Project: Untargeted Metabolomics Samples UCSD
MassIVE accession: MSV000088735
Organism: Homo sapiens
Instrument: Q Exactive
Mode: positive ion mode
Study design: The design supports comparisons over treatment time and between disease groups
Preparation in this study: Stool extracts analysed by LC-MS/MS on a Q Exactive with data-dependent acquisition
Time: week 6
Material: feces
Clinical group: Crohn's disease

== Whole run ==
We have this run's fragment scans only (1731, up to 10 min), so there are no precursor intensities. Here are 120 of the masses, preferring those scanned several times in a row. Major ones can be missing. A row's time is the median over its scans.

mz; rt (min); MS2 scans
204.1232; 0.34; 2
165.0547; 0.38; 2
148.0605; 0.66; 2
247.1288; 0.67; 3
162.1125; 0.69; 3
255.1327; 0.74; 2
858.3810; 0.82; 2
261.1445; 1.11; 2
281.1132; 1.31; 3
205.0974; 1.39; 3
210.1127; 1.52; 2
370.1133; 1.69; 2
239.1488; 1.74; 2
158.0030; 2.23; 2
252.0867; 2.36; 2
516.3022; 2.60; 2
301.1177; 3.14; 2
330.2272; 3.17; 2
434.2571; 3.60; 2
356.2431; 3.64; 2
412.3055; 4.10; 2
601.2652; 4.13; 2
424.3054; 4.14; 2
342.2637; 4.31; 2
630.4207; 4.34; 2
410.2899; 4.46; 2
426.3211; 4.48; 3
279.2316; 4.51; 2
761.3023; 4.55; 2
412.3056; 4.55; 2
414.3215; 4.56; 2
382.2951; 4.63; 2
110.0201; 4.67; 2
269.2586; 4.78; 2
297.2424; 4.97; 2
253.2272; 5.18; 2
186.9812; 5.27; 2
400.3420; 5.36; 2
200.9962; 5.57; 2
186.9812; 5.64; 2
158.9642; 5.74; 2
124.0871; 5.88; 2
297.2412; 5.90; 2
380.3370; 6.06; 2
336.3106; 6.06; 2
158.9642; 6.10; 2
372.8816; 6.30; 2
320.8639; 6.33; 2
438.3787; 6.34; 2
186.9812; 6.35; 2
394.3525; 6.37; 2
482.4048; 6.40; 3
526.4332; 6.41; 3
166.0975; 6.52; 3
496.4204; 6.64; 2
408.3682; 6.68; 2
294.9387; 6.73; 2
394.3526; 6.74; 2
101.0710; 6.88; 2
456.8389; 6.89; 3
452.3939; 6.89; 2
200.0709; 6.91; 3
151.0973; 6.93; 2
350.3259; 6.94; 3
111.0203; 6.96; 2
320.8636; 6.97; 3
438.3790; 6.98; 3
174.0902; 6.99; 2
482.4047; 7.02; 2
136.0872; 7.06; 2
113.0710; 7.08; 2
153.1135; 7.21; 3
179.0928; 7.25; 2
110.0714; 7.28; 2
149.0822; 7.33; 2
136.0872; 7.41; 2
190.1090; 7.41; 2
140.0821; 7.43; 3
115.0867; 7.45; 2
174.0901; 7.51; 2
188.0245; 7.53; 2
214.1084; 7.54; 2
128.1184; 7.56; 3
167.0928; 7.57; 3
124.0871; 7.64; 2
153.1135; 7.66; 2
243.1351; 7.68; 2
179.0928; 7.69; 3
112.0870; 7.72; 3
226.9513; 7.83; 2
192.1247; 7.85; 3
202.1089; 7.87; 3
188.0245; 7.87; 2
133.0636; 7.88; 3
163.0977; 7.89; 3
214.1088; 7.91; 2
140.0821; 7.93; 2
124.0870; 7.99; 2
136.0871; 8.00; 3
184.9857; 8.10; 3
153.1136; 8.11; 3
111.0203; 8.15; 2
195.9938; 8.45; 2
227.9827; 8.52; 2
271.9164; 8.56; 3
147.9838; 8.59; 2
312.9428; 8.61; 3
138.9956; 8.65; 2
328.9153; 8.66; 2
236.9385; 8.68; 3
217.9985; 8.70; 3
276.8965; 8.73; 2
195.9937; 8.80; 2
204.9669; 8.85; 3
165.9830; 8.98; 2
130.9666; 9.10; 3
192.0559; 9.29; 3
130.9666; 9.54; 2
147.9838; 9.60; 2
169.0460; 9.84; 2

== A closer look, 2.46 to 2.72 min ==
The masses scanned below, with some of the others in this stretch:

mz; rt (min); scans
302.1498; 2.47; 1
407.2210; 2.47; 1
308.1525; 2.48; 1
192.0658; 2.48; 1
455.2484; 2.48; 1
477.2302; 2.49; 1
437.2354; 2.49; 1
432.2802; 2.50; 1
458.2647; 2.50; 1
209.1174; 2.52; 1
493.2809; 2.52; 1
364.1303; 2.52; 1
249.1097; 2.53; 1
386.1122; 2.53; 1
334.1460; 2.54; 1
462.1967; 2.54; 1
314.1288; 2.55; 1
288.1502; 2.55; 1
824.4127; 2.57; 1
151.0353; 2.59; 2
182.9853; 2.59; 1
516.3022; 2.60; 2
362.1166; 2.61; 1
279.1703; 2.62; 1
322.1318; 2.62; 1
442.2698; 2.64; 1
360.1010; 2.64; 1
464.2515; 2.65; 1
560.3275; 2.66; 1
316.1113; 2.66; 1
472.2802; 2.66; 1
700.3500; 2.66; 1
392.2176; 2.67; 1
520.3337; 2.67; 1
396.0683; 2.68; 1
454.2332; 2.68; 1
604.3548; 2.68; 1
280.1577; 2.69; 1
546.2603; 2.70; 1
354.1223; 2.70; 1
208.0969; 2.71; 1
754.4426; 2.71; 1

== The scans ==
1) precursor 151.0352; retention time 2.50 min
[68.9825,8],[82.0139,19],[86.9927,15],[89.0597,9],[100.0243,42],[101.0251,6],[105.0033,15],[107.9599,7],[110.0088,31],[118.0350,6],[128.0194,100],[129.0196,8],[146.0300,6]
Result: Likely magnesium adduct ion: MgC5H7N2O2+.

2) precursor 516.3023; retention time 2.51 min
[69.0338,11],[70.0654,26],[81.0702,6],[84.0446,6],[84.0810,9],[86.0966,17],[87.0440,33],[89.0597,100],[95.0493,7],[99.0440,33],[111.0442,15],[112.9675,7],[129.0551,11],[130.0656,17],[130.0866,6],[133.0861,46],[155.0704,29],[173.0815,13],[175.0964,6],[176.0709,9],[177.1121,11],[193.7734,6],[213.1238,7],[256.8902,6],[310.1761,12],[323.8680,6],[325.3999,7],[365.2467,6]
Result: Best ion formula, uncertain: C22H46NO12+.
Assigned peaks: 177.1121 C8H17O4+; 176.0709 C10H10NO2+; 175.0964 C8H15O4+; 173.0815 C8H13O4+; 155.0704 C8H11O3+; 133.0861 C6H13O3+; 129.0551 C6H9O3+; 111.0442 C6H7O2+; 99.0440 C5H7O2+; 95.0493 C6H7O+; 89.0597 C4H9O2+; 87.0440 C4H7O2+; 81.0702 C6H9+; 69.0338 C4H5O+

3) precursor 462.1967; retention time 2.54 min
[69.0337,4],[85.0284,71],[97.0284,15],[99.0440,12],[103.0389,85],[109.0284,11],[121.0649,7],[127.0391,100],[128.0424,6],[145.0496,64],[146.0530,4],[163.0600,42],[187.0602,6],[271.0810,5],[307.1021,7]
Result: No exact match. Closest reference: 2-(hydroxymethyl)-6-[[3,4,5-trihydroxy-6-(4-prop-2-enylphenoxy)oxan-2-yl]methoxy]oxane-3,4,5-triol, C=CCc1ccc(OC2OC(COC3OC(CO)C(O)C(O)C3O)C(O)C(O)C2O)cc1 ([M+NH4]+ 476.2126), shifted by -14.0157 (-CH2). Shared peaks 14, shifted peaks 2. That gives C20H28O11 ([M+NH4]+). The scaffold is a hypothesis.
Assigned peaks: 163.0600 C6H11O5+; 145.0496 C6H9O4+; 127.0391 C6H7O3+; 121.0649 C8H9O+; 109.0284 C6H5O2+; 103.0389 C4H7O3+; 99.0440 C5H7O2+; 97.0284 C5H5O2+; 85.0284 C4H5O2+

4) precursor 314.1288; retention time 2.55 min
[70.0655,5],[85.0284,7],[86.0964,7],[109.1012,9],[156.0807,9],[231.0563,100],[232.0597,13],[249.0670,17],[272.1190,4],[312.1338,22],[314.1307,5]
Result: By mass alone: 156.0807 C11H10N+, 109.1012 C8H13+, 86.0964 C5H12N+, 85.0284 C4H5O2+, 70.0655 C4H8N+. No formula scored well. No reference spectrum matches.

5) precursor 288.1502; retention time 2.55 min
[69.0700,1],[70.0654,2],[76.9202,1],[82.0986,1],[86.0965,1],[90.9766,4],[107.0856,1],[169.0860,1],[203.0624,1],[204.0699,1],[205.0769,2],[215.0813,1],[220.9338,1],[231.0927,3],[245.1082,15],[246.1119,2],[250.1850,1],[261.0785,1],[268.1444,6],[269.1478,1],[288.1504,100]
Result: The ion is C16H19FN3O+. Likely class: Quinolines and derivatives. May be an in-source fragment.
Assigned peaks: 288.1504 precursor; 268.1444 C16H18N3O+ loss of HF; 245.1082 C14H14FN2O+ loss of C2H5N; 231.0927 C13H12FN2O+ loss of C3H7N; 205.0769 C11H10FN2O+ loss of C5H9N; 203.0624 C11H8FN2O+ loss of C5H11N; 107.0856 C8H11+; 86.0965 C5H12N+; 70.0654 C4H8N+; 69.0700 C5H9+

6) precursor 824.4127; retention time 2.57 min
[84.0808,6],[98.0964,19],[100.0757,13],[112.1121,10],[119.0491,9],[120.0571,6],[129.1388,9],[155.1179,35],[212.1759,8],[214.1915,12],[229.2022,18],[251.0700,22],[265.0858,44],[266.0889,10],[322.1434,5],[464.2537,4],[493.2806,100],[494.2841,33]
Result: By mass alone: 155.1179 C8H15N2O+, 129.1388 C7H17N2+, 112.1121 C7H14N+, 100.0757 C5H10NO+, 98.0964 C6H12N+, 84.0808 C5H10N+. No formula scored well. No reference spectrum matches.

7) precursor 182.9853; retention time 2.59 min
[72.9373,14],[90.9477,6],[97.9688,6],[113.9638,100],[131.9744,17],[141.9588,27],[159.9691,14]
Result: Reads as inorganic or metal-containing ion.

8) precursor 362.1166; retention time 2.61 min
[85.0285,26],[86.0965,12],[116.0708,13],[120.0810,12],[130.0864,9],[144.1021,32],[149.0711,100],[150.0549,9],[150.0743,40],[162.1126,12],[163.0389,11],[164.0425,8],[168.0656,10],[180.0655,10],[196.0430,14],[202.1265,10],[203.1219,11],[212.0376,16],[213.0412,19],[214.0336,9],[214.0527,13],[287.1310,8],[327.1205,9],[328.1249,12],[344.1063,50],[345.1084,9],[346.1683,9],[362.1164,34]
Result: Ion C17H20N3O4S+, likely [M+H]+ of C17H19N3O4S; structure open. Likely class: Benzimidazoles.
Possible structures for C17H19N3O4S [M+H]+ (probability): 5-hydroxyomeprazole, COc1ccc2nc([S+]([O-])Cc3ncc(CO)c(OC)c3C)[nH]c2c1 0.13; COc1ccc2nc(SCc3ncc(CO)c(OC)c3CO)[nH]c2c1 (in silico) 0.05; not listed 0.82
Assigned peaks: 362.1164 precursor; 344.1063 C17H18N3O3S+ loss of H2O; 213.0412 C12H7NO3+•; 212.0376 C9H10NO3S+; 196.0430 C9H10NO2S+; 180.0655 C9H10NO3+; 168.0656 C8H10NO3+; 163.0389 C9H7O3+; 150.0549 C8H8NO2+; 149.0711 C8H9N2O+; 144.1021 C7H14NO2+; 130.0864 C6H12NO2+; 120.0810 C8H10N+; 116.0708 C5H10NO2+; 86.0965 C5H12N+; 85.0285 C4H5O2+

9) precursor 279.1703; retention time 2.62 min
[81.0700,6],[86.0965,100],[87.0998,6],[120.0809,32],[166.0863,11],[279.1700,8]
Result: Tentatively H-Leu-Phe-OH, CC(C)CC(N)C(=O)NC(Cc1ccccc1)C(=O)O or a related isomer (C15H22N2O3, [M+H]+). Likely class: Carboxylic acids and derivatives.
Assigned peaks: 279.1700 precursor; 166.0863 C9H12NO2+; 120.0809 C8H10N+; 86.0965 C5H12N+; 81.0700 C6H9+

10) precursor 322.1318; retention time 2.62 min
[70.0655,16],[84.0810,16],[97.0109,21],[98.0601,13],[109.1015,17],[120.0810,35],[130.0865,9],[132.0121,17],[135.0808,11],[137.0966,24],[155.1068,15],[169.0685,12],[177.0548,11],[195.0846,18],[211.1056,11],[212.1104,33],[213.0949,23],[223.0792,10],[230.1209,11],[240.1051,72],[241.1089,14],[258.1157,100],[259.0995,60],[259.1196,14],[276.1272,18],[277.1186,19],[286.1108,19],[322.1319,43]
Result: Ion C13H24NO6S+, likely [M+H]+ of C13H23NO6S; structure open. Likely class: Carboxylic acids and derivatives.
Assigned peaks: 322.1319 precursor; 286.1108 C13H20NO4S+ loss of 2 H2O; 276.1272 C12H22NO4S+ loss of CH2O2; 259.0995 C12H19O4S+ loss of CH5NO2; 258.1157 C12H20NO3S+ loss of CH2O2 + H2O; 240.1051 C12H18NO2S+; 230.1209 C11H20NO2S+ loss of C2H4O4; 223.0792 C12H15O2S+; 213.0949 C11H17O2S+; 212.1104 C11H18NOS+; 195.0846 C11H15OS+; 177.0548 C10H9O3+; 169.0685 C9H13OS+; 155.1068 C9H15O2+; 137.0966 C9H13O+; 135.0808 C9H11O+; 132.0121 C4H6NO2S+; 130.0865 C6H12NO2+; 120.0810 C8H10N+; 109.1015 C8H13+; 98.0601 C5H8NO+; 97.0109 C5H5S+; 84.0810 C5H10N+; 70.0655 C4H8N+

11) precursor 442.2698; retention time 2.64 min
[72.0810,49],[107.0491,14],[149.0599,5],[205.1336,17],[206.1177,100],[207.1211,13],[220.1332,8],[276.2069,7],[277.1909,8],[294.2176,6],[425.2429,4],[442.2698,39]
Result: Ion C25H36N3O4+, likely [M+H]+ of C25H35N3O4; structure open. Likely class: Phenols.
Possible structures for C25H35N3O4 [M+H]+ (probability): NCCCCN(CCCNC(=O)CCc1ccc(O)cc1)C(=O)CCc1ccc(O)cc1 (in silico) 0.17; O=C(CCc1ccc(O)cc1)NCCCCNCCCNC(=O)CCc1ccc(O)cc1 (in silico) 0.03; not listed 0.80
Assigned peaks: 442.2698 precursor; 425.2429 C25H33N2O4+ loss of NH3; 294.2176 C16H28N3O2+; 277.1909 C16H25N2O2+; 276.2069 C16H26N3O+; 220.1332 C13H18NO2+; 206.1177 C12H16NO2+; 205.1336 C12H17N2O+; 149.0599 C9H9O2+; 107.0491 C7H7O+; 72.0810 C4H10N+

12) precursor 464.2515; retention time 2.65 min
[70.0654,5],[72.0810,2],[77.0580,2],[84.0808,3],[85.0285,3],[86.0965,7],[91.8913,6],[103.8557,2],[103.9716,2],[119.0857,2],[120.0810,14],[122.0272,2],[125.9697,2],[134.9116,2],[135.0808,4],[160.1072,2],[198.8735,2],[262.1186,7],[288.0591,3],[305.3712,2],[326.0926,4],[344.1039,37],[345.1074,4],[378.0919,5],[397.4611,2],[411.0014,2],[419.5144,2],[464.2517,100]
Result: Elutes with scan 11, and together they fit one molecule, C25H35N3O4, as [M+H]+ there and [M+Na]+ here. That would make the ion C25H35N3NaO4+.

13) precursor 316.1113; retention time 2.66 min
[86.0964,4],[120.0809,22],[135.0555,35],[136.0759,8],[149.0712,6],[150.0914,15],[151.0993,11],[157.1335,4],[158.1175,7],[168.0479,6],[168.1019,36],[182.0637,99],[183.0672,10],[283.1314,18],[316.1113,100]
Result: The ion is C16H18N3O2S+. Likely class: Benzimidazoles.
Assigned peaks: 316.1113 precursor; 283.1314 C16H17N3O2+•; 182.0637 C9H12NOS+; 168.1019 C9H14NO2+; 168.0479 C8H10NOS+; 151.0993 C9H13NO+•; 150.0914 C9H12NO+; 149.0712 C8H9N2O+; 136.0759 C8H10NO+; 135.0555 C7H7N2O+; 120.0809 C8H10N+; 86.0964 C5H12N+

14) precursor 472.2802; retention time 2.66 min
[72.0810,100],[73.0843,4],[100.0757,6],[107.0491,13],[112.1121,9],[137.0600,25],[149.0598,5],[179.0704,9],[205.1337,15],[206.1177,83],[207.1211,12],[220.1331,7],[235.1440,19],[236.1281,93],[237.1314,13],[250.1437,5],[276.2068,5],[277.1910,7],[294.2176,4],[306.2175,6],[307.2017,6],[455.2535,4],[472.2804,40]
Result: Ion C26H38N3O5+, likely [M+H]+ of C26H37N3O5; structure open. Likely class: Phenols.
Possible structures for C26H37N3O5 [M+H]+ (probability): COc1cc(CCC(=O)NCCCN(CCCCN)C(=O)CCc2ccc(O)cc2)ccc1O (in silico) 0.12; COc1cc(CCC(=O)N(CCCCN)CCCNC(=O)CCc2ccc(O)cc2)ccc1O (in silico) 0.05; not listed 0.83
Assigned peaks: 472.2804 precursor; 455.2535 C26H35N2O5+ loss of NH3; 307.2017 C17H27N2O3+; 306.2175 C17H28N3O2+; 294.2176 C16H28N3O2+; 277.1910 C16H25N2O2+; 276.2068 C16H26N3O+; 250.1437 C14H20NO3+; 236.1281 C13H18NO3+; 235.1440 C13H19N2O2+; 220.1331 C13H18NO2+; 206.1177 C12H16NO2+; 205.1337 C12H17N2O+; 179.0704 C10H11O3+; 149.0598 C9H9O2+; 137.0600 C8H9O2+; 112.1121 C7H14N+; 107.0491 C7H7O+; 100.0757 C5H10NO+; 72.0810 C4H10N+

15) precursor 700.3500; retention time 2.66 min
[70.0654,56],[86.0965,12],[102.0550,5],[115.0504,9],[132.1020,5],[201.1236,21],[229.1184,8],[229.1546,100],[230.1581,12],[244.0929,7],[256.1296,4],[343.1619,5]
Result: Ion C30H50N7O12+, likely [M+H]+ of C30H49N7O12; structure open. Likely class: Polypeptides.
Assigned peaks: 343.1619 C14H23N4O6+; 256.1296 C11H18N3O4+; 244.0929 C9H14N3O5+; 229.1546 C11H21N2O3+; 229.1184 C10H17N2O4+; 201.1236 C9H17N2O3+; 132.1020 C6H14NO2+; 115.0504 C4H7N2O2+; 102.0550 C4H8NO2+; 86.0965 C5H12N+; 70.0654 C4H8N+

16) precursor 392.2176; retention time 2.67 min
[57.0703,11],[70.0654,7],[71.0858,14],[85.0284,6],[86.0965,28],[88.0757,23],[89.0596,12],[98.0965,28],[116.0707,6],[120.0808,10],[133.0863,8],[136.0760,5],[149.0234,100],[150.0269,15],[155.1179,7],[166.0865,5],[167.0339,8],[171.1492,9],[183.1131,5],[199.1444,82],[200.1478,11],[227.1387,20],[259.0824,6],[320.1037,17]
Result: Best ion formula, uncertain: C20H30N3O5+.
Assigned peaks: 227.1387 C11H19N2O3+; 199.1444 C10H19N2O2+; 183.1131 C9H15N2O2+; 171.1492 C9H19N2O+; 167.0339 C8H7O4+; 166.0865 C9H12NO2+; 155.1179 C8H15N2O+; 149.0234 C8H5O3+; 136.0760 C8H10NO+; 120.0808 C8H10N+; 116.0707 C5H10NO2+; 98.0965 C6H12N+; 88.0757 C4H10NO+; 86.0965 C5H12N+; 85.0284 C4H5O2+; 71.0858 C5H11+; 70.0654 C4H8N+; 57.0703 C4H9+

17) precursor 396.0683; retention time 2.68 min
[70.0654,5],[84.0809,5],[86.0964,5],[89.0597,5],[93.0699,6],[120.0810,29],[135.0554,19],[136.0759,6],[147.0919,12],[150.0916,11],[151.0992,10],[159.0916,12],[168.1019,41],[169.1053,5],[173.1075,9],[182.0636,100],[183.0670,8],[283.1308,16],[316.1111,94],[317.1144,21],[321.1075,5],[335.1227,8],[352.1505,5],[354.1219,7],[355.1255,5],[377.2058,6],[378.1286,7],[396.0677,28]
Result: Ion C16H18N3O5S2+, likely [M+H]+ of C16H17N3O5S2; structure open.
Possible structures for C16H17N3O5S2 [M+H]+ (probability): COc1c(C)cnc(CSc2nc3ccc(OS(=O)(=O)O)cc3[nH]2)c1C (in silico) 0.22; not listed 0.78
Assigned peaks: 396.0677 precursor; 316.1111 C16H18N3O2S+ loss of SO3; 283.1308 C16H17N3O2+•; 182.0636 C9H12NOS+; 173.1075 C11H13N2+; 168.1019 C9H14NO2+; 159.0916 C10H11N2+; 150.0916 C9H12NO+; 147.0919 C9H11N2+; 136.0759 C8H10NO+; 135.0554 C7H7N2O+; 120.0810 C8H10N+; 93.0699 C7H9+; 89.0597 C4H9O2+; 86.0964 C5H12N+; 84.0809 C5H10N+; 70.0654 C4H8N+

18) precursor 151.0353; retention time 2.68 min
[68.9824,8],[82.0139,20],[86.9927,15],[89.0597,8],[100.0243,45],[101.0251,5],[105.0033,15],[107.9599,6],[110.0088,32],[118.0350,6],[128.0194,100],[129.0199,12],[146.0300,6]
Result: Likely magnesium adduct ion: MgC5H7N2O2+.

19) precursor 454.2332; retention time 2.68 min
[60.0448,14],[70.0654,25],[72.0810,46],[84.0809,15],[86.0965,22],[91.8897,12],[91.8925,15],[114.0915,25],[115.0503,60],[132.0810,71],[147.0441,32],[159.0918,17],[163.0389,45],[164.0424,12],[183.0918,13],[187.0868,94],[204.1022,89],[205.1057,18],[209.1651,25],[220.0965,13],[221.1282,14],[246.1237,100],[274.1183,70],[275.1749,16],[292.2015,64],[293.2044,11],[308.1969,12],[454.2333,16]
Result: Ion C25H32N3O5+, likely [M+H]+ of C25H31N3O5; structure open.
Possible structures for C25H31N3O5 [M+H]+ (probability): Cenerimod, CCc1cc(-c2noc(-c3cc(OC)nc(C4CCCC4)c3)n2)cc(C)c1OCC(O)CO 0.10; not listed 0.90
Assigned peaks: 454.2333 precursor; 308.1969 C16H26N3O3+; 292.2015 C16H26N3O2+; 275.1749 C16H23N2O2+; 274.1183 C14H16N3O3+; 246.1237 C13H16N3O2+; 221.1282 C12H17N2O2+; 220.0965 C12H14NO3+; 209.1651 C12H21N2O+; 204.1022 C12H14NO2+; 187.0868 C11H11N2O+; 183.0918 C12H11N2+; 163.0389 C9H7O3+; 159.0918 C10H11N2+; 147.0441 C9H7O2+; 132.0810 C9H10N+; 115.0503 C4H7N2O2+; 114.0915 C6H12NO+; 86.0965 C5H12N+; 84.0809 C5H10N+; 72.0810 C4H10N+; 70.0654 C4H8N+; 60.0448 C2H6NO+

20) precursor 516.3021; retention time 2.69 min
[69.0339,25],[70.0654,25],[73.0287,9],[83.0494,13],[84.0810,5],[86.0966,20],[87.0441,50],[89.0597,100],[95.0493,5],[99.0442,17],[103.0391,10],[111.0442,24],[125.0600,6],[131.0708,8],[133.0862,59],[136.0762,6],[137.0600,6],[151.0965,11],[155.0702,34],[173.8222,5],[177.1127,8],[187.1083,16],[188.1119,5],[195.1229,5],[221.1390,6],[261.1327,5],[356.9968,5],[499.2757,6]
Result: Best ion formula, uncertain: C22H46NO12+.
Assigned peaks: 499.2757 C22H43O12+ loss of NH3; 261.1327 C12H21O6+; 221.1390 C10H21O5+; 195.1229 C8H19O5+; 177.1127 C8H17O4+; 155.0702 C8H11O3+; 151.0965 C6H15O4+; 137.0600 C8H9O2+; 133.0862 C6H13O3+; 131.0708 C6H11O3+; 125.0600 C7H9O2+; 111.0442 C6H7O2+; 103.0391 C4H7O3+; 99.0442 C5H7O2+; 95.0493 C6H7O+; 89.0597 C4H9O2+; 87.0441 C4H7O2+; 83.0494 C5H7O+; 73.0287 C3H5O2+; 69.0339 C4H5O+

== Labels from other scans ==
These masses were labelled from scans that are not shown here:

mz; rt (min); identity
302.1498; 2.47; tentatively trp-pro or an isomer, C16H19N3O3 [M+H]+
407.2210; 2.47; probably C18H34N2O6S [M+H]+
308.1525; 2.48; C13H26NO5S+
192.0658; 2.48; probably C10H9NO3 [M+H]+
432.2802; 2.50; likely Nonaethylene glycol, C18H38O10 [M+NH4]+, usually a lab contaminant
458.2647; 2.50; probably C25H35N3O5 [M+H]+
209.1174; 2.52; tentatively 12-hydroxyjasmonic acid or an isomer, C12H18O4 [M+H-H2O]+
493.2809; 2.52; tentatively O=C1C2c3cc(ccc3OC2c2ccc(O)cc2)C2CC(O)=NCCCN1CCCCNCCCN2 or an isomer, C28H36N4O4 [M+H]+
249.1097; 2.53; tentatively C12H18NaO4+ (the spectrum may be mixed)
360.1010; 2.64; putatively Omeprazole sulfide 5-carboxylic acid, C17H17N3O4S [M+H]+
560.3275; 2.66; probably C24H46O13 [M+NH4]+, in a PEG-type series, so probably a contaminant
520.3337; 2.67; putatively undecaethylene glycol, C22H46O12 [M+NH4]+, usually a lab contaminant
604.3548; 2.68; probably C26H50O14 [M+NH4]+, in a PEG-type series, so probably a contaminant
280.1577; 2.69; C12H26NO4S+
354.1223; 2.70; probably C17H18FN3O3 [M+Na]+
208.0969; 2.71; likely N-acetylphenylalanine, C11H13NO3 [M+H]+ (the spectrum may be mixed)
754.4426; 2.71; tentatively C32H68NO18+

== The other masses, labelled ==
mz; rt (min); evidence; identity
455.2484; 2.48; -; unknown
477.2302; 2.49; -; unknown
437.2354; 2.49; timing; probably [M+Na]+ of the molecule that gives 432.2802 (likely Nonaethylene glycol), usually a lab contaminant
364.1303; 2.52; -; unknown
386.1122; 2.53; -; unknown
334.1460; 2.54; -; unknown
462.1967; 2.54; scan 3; probably C20H28O11 [M+NH4]+
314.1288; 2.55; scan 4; unknown
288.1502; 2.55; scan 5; C16H19FN3O+
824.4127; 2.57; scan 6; unknown
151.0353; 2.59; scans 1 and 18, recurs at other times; probably a magnesium adduct ion (perhaps background, or a peak's tail)
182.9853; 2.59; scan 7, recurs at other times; probably an inorganic or metal-containing ion (perhaps background, or a peak's tail)
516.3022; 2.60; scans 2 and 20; tentatively C22H46NO12+, in a PEG-type series, so probably a contaminant
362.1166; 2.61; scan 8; probably C17H19N3O4S [M+H]+
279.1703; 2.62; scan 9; tentatively H-Leu-Phe-OH or an isomer, C15H22N2O3 [M+H]+
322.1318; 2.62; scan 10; probably C13H23NO6S [M+H]+
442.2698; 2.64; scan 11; probably C25H35N3O4 [M+H]+
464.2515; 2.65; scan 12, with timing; probably [M+Na]+ of the molecule that gives 442.2698 (C25H35N3O4)
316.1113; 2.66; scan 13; C16H18N3O2S+
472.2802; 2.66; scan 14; probably C26H37N3O5 [M+H]+
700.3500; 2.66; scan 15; probably C30H49N7O12 [M+H]+
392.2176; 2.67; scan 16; tentatively C20H30N3O5+
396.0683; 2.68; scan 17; probably C16H17N3O5S2 [M+H]+
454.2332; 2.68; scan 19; probably C25H31N3O5 [M+H]+
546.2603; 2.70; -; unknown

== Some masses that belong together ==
- At 2.50 min, 2 masses probably come from one molecule, likely Nonaethylene glycol (C18H38O10), usually a lab contaminant: 432.2802 [M+NH4]+ and 437.2354 [M+Na]+.
- At 2.64 min, 2 masses probably come from one molecule, C25H35N3O4: 442.2698 [M+H]+ and 464.2515 [M+Na]+.